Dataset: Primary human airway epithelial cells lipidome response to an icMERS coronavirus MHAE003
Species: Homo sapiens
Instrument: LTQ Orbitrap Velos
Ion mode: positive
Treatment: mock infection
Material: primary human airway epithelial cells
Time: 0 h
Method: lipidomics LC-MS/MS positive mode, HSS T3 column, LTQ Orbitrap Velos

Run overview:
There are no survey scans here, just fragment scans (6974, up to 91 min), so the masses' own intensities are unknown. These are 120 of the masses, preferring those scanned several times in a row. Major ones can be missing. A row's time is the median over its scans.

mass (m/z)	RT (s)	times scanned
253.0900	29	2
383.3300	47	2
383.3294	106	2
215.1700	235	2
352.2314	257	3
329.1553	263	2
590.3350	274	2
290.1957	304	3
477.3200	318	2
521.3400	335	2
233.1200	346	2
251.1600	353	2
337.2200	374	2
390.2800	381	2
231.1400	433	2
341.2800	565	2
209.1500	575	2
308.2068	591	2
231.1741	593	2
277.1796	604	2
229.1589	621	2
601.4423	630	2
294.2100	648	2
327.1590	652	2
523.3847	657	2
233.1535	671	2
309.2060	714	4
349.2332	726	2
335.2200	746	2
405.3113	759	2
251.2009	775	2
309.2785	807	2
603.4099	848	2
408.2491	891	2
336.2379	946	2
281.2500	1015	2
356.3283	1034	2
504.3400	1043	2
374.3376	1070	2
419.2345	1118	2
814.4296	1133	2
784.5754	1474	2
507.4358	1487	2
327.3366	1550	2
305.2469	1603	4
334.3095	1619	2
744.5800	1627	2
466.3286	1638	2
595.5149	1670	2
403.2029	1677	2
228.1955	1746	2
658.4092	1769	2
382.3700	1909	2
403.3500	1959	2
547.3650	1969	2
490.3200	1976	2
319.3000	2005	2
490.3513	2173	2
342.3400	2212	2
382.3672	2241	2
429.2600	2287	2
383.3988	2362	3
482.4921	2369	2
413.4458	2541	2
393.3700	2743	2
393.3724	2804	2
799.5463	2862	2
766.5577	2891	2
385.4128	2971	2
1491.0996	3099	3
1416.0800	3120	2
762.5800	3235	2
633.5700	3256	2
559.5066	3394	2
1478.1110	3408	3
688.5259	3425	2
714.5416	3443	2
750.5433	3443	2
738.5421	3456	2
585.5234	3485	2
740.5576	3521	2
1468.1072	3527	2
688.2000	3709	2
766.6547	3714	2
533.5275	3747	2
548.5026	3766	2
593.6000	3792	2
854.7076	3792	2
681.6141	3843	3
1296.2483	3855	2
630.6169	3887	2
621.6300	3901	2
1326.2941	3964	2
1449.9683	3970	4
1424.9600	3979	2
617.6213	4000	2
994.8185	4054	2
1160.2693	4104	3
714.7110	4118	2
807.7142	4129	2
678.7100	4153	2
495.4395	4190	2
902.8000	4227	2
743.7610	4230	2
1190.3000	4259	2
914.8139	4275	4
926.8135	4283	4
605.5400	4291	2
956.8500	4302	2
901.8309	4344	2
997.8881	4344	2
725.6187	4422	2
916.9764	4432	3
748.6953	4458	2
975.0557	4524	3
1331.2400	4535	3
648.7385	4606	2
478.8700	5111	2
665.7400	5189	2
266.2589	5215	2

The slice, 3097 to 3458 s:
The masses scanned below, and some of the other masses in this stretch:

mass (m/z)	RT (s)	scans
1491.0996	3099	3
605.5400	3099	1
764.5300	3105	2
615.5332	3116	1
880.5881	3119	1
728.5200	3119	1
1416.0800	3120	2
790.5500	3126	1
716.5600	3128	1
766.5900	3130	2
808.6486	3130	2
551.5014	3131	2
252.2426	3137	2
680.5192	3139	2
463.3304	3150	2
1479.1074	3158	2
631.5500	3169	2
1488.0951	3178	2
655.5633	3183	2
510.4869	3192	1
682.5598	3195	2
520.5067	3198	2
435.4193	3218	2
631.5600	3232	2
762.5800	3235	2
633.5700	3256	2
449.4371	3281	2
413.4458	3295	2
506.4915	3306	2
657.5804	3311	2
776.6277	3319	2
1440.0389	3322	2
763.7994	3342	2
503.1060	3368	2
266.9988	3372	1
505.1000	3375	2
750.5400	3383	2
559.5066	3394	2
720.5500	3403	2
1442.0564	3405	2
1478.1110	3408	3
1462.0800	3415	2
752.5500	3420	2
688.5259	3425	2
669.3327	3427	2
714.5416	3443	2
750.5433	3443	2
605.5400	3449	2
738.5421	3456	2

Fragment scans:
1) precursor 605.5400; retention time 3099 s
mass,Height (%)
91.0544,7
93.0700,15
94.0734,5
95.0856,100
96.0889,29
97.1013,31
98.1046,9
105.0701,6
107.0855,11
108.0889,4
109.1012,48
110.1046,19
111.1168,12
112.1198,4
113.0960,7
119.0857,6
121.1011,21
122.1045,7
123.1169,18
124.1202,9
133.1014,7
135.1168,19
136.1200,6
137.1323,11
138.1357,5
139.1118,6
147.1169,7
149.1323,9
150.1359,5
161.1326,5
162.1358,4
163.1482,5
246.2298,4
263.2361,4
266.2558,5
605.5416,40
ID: Best ion formula, uncertain: C39H71O4+.

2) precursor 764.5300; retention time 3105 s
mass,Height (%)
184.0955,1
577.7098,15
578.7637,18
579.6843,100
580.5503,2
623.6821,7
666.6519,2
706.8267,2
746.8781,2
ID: Best ion formula, uncertain: C40H77NO10P+. What was isolated is the M+2 isotope of that ion.

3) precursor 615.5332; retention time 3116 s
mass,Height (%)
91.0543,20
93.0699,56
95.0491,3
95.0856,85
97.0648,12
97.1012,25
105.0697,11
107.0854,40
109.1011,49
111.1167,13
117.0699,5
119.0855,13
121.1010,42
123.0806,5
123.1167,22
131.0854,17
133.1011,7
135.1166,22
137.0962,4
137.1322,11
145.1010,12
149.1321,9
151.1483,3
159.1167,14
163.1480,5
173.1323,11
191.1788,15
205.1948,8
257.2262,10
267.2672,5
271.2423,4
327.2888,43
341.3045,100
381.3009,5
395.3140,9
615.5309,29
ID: Best ion formula, uncertain: C40H71O4+. Confidence 0.87. Likely class: Glycerolipids.
Peaks: 91.0543: C7H7+; 93.0699: C7H9+; 95.0856: C7H11+; 97.0648: C6H9O+; 97.1012: C7H13+; 105.0697: C8H9+; 107.0854: C8H11+; 109.1011: C8H13+; 111.1167: C8H15+; 117.0699: C9H9+; 119.0855: C9H11+; 121.1010: C9H13+; 123.0806: C8H11O+; 123.1167: C9H15+; 131.0854: C10H11+; 133.1011: C10H13+; 135.1166: C10H15+; 137.0962: C9H13O+; 137.1322: C10H17+; 145.1010: C11H13+; 149.1321: C11H17+; 159.1167: C12H15+; 163.1480: C12H19+; 173.1323: C13H17+; 191.1788: C14H23+; 205.1948: C15H25+; 257.2262: C19H29+; 267.2672: C18H35O+; 327.2888: C20H39O3+; 341.3045: C21H41O3+; 381.3009: C23H41O4+; 395.3140: C24H43O4+; 615.5309: precursor

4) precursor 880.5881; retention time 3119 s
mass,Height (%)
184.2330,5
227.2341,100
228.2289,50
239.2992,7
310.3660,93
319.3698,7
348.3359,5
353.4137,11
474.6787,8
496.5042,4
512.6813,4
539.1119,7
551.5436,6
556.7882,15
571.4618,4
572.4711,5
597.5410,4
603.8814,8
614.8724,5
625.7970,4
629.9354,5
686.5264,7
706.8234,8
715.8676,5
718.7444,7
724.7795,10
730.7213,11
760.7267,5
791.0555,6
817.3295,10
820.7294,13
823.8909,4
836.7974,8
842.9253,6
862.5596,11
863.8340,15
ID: Best ion formula, uncertain: C45H87NO13P+. Much of the strong signal is not assigned to this ion.

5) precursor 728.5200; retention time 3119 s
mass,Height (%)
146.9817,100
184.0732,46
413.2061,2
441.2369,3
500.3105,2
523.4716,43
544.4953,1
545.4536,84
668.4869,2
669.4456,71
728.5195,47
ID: Likely formula C38H76NO8P ([M+Na]+, ion C38H76NNaO8P+). Confidence 0.89. Likely class: Glycerophospholipids.
Peaks: 146.9817: C2H5NaO4P+; 669.4456: C35H67NaO8P+ (C3H9N lost); 728.5195: precursor

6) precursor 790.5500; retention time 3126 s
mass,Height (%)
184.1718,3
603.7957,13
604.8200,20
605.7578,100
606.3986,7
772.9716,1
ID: Best ion formula, uncertain: C42H79NO10P+. What was isolated is the M+2 isotope of that ion.

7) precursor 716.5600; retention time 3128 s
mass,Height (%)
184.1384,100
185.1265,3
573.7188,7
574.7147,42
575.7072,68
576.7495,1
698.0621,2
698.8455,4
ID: Best ion formula, uncertain: C40H79NO7P+. A better scan would help confirm this. Much of the strong signal is not assigned to this ion.

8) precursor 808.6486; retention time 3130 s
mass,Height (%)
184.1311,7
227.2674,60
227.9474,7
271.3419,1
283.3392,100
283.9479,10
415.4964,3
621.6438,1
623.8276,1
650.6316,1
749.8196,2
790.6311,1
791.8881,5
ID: Composition C44H90NO11+; not identified further. A better scan would help confirm this. Much of the strong signal is not assigned to this ion.

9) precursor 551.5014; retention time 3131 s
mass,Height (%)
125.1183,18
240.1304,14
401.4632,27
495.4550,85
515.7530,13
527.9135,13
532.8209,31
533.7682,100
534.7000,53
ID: Composition C35H67O4+; not identified further. A better scan would help confirm this.

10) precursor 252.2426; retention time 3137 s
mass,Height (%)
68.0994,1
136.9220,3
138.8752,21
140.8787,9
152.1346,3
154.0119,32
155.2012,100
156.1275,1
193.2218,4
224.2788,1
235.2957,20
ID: Composition C15H30N3+; not identified further. A better scan would help confirm this. Much of the strong signal is not assigned to this ion.

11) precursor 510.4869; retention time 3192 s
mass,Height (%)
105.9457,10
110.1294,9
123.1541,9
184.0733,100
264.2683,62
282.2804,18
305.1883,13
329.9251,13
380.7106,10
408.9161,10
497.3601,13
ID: Fragments are those of a ceramide. Mass fits Cer 18:1;O2/14:0, C32H63NO3, as [M+H]+.
Peaks: 264.2683: C18H34N+; 282.2804: C18H36NO+

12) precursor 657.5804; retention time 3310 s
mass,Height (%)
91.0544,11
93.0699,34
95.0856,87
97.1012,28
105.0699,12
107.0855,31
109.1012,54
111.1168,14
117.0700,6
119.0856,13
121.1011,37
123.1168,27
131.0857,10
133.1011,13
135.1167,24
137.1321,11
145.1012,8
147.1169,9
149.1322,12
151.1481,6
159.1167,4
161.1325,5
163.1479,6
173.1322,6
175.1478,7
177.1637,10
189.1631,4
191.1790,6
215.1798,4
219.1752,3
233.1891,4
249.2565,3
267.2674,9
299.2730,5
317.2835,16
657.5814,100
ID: Likely formula C43H78O5 ([M+H-H2O]+, ion C43H77O4+). Confidence 0.93. Likely class: Glycerolipids.
Peaks: 91.0544: C7H7+; 93.0699: C7H9+; 95.0856: C7H11+; 97.1012: C7H13+; 105.0699: C8H9+; 107.0855: C8H11+; 109.1012: C8H13+; 111.1168: C8H15+; 117.0700: C9H9+; 119.0856: C9H11+; 121.1011: C9H13+; 123.1168: C9H15+; 131.0857: C10H11+; 133.1011: C10H13+; 135.1167: C10H15+; 137.1321: C10H17+; 145.1012: C11H13+; 147.1169: C11H15+; 149.1322: C11H17+; 151.1481: C11H19+; 159.1167: C12H15+; 161.1325: C12H17+; 163.1479: C12H19+; 173.1322: C13H17+; 175.1478: C13H19+; 177.1637: C13H21+; 189.1631: C14H21+; 191.1790: C14H23+; 215.1798: C16H23+; 233.1891: C16H25O+; 267.2674: C18H35O+; 299.2730: C22H35+; 317.2835: C22H37O+; 657.5814: precursor

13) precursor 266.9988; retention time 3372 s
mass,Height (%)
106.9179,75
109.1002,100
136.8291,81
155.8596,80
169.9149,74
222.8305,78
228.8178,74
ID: Likely inorganic or metal-containing ion. Confidence 0.65.

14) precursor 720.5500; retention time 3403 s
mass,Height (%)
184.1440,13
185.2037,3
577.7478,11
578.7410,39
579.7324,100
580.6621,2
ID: Composition C39H79NO8P+; not identified further. A better scan would help confirm this. Much of the strong signal is not assigned to this ion.

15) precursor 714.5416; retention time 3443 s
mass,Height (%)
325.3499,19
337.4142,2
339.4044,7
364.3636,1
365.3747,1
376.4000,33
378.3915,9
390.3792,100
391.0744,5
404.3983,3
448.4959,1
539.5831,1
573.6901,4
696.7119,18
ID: Composition C40H77NO7P+; not identified further. A better scan would help confirm this. Much of the strong signal is not assigned to this ion.

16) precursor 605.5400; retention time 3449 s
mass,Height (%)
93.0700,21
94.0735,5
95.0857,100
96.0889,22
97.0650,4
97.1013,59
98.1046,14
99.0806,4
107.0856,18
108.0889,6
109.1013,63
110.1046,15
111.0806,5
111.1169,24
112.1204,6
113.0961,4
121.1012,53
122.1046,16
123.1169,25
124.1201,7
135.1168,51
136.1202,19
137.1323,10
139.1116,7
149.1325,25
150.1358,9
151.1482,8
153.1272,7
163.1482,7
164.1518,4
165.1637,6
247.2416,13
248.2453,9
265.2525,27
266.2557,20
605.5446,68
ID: Fragments with one fitting formula: 165.1637 C12H21+, 163.1482 C12H19+, 151.1482 C11H19+, 149.1325 C11H17+, 137.1323 C10H17+, 135.1168 C10H15+, 123.1169 C9H15+, 121.1012 C9H13+, 111.1169 C8H15+, 109.1013 C8H13+, 107.0856 C8H11+, 97.1013 C7H13+, 95.0857 C7H11+, 93.0700 C7H9+. Tentative formulas, best first: C39H74O2P+, score 0.52; C41H69N2O+, score 0.48. Top candidate: [M+H]+ of C39H73O2P. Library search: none.

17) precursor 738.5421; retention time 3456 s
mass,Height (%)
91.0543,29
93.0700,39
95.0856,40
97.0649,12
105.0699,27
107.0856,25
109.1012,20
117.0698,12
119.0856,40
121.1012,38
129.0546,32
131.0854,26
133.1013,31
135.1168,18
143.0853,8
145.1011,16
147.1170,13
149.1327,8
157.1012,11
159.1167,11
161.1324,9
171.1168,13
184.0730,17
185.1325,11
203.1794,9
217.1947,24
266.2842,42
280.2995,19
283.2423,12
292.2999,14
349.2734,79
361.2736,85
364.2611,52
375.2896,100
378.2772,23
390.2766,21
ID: Composition C42H77NO7P+; not identified further. Confidence 0.99. Likely class: Glycerophospholipids.
Peaks: 91.0543: C7H7+; 93.0700: C7H9+; 95.0856: C7H11+; 97.0649: C6H9O+; 105.0699: C8H9+; 107.0856: C8H11+; 109.1012: C8H13+; 117.0698: C9H9+; 119.0856: C9H11+; 121.1012: C9H13+; 129.0546: C6H9O3+; 131.0854: C10H11+; 133.1013: C10H13+; 135.1168: C10H15+; 143.0853: C11H11+; 145.1011: C11H13+; 147.1170: C11H15+; 149.1327: C11H17+; 157.1012: C12H13+; 159.1167: C12H15+; 161.1324: C12H17+; 171.1168: C13H15+; 184.0730: C5H15NO4P+; 185.1325: C14H17+; 203.1794: C15H23+; 217.1947: C16H25+; 266.2842: C18H36N+; 280.2995: C19H38N+; 283.2423: C21H31+; 292.2999: C20H38N+; 349.2734: C22H37O3+; 361.2736: C23H37O3+; 364.2611: C18H39NO4P+; 375.2896: C24H39O3+; 390.2766: C20H41NO4P+

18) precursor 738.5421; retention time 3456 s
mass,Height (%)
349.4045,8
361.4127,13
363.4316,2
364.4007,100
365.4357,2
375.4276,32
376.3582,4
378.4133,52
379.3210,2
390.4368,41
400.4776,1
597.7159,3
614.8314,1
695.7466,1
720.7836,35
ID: Best ion formula, uncertain: C42H77NO7P+. Much of the strong signal is not assigned to this ion.

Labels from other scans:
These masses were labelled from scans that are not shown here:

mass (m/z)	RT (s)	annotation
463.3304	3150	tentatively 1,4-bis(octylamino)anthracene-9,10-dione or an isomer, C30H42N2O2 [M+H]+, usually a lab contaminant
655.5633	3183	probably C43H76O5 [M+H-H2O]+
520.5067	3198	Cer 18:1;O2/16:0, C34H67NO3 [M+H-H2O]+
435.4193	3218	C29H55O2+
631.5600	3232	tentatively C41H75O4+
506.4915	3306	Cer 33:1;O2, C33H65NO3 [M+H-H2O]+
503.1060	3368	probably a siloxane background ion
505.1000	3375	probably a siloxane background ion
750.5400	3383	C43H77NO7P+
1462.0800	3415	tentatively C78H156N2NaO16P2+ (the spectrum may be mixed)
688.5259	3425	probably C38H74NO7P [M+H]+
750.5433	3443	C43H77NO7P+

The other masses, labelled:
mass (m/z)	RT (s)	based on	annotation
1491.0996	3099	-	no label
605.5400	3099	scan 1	perhaps an isotope peak of C39H71O4+
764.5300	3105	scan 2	perhaps an isotope peak of C40H77NO10P+
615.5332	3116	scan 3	tentatively C40H71O4+
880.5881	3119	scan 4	tentatively C45H87NO13P+ (the spectrum may be mixed)
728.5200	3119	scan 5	probably C38H76NO8P [M+Na]+
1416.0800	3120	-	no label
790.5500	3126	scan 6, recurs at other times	perhaps an isotope peak of C42H79NO10P+ (perhaps background, or a peak's tail)
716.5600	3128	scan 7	tentatively C40H79NO7P+ (the spectrum may be mixed)
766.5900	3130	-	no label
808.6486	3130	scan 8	probably C44H90NO11+ (the spectrum may be mixed)
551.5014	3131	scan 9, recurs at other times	probably C35H67O4+ (perhaps background, or a peak's tail)
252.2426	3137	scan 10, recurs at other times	probably C15H30N3+ (the spectrum may be mixed) (perhaps background, or a peak's tail)
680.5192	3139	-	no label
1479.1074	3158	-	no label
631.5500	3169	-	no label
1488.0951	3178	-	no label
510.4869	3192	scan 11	Cer 18:1;O2/14:0, C32H63NO3 [M+H]+
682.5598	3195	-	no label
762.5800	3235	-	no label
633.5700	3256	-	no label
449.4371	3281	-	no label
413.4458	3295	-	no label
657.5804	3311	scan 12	probably C43H78O5 [M+H-H2O]+
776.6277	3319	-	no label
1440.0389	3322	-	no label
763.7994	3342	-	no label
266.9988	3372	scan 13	probably an inorganic or metal-containing ion
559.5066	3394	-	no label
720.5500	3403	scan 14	probably C39H79NO8P+ (the spectrum may be mixed)
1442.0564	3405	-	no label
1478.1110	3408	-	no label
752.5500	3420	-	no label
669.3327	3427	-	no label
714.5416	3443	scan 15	probably C40H77NO7P+ (the spectrum may be mixed)
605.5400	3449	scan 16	no label
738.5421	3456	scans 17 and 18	C42H77NO7P+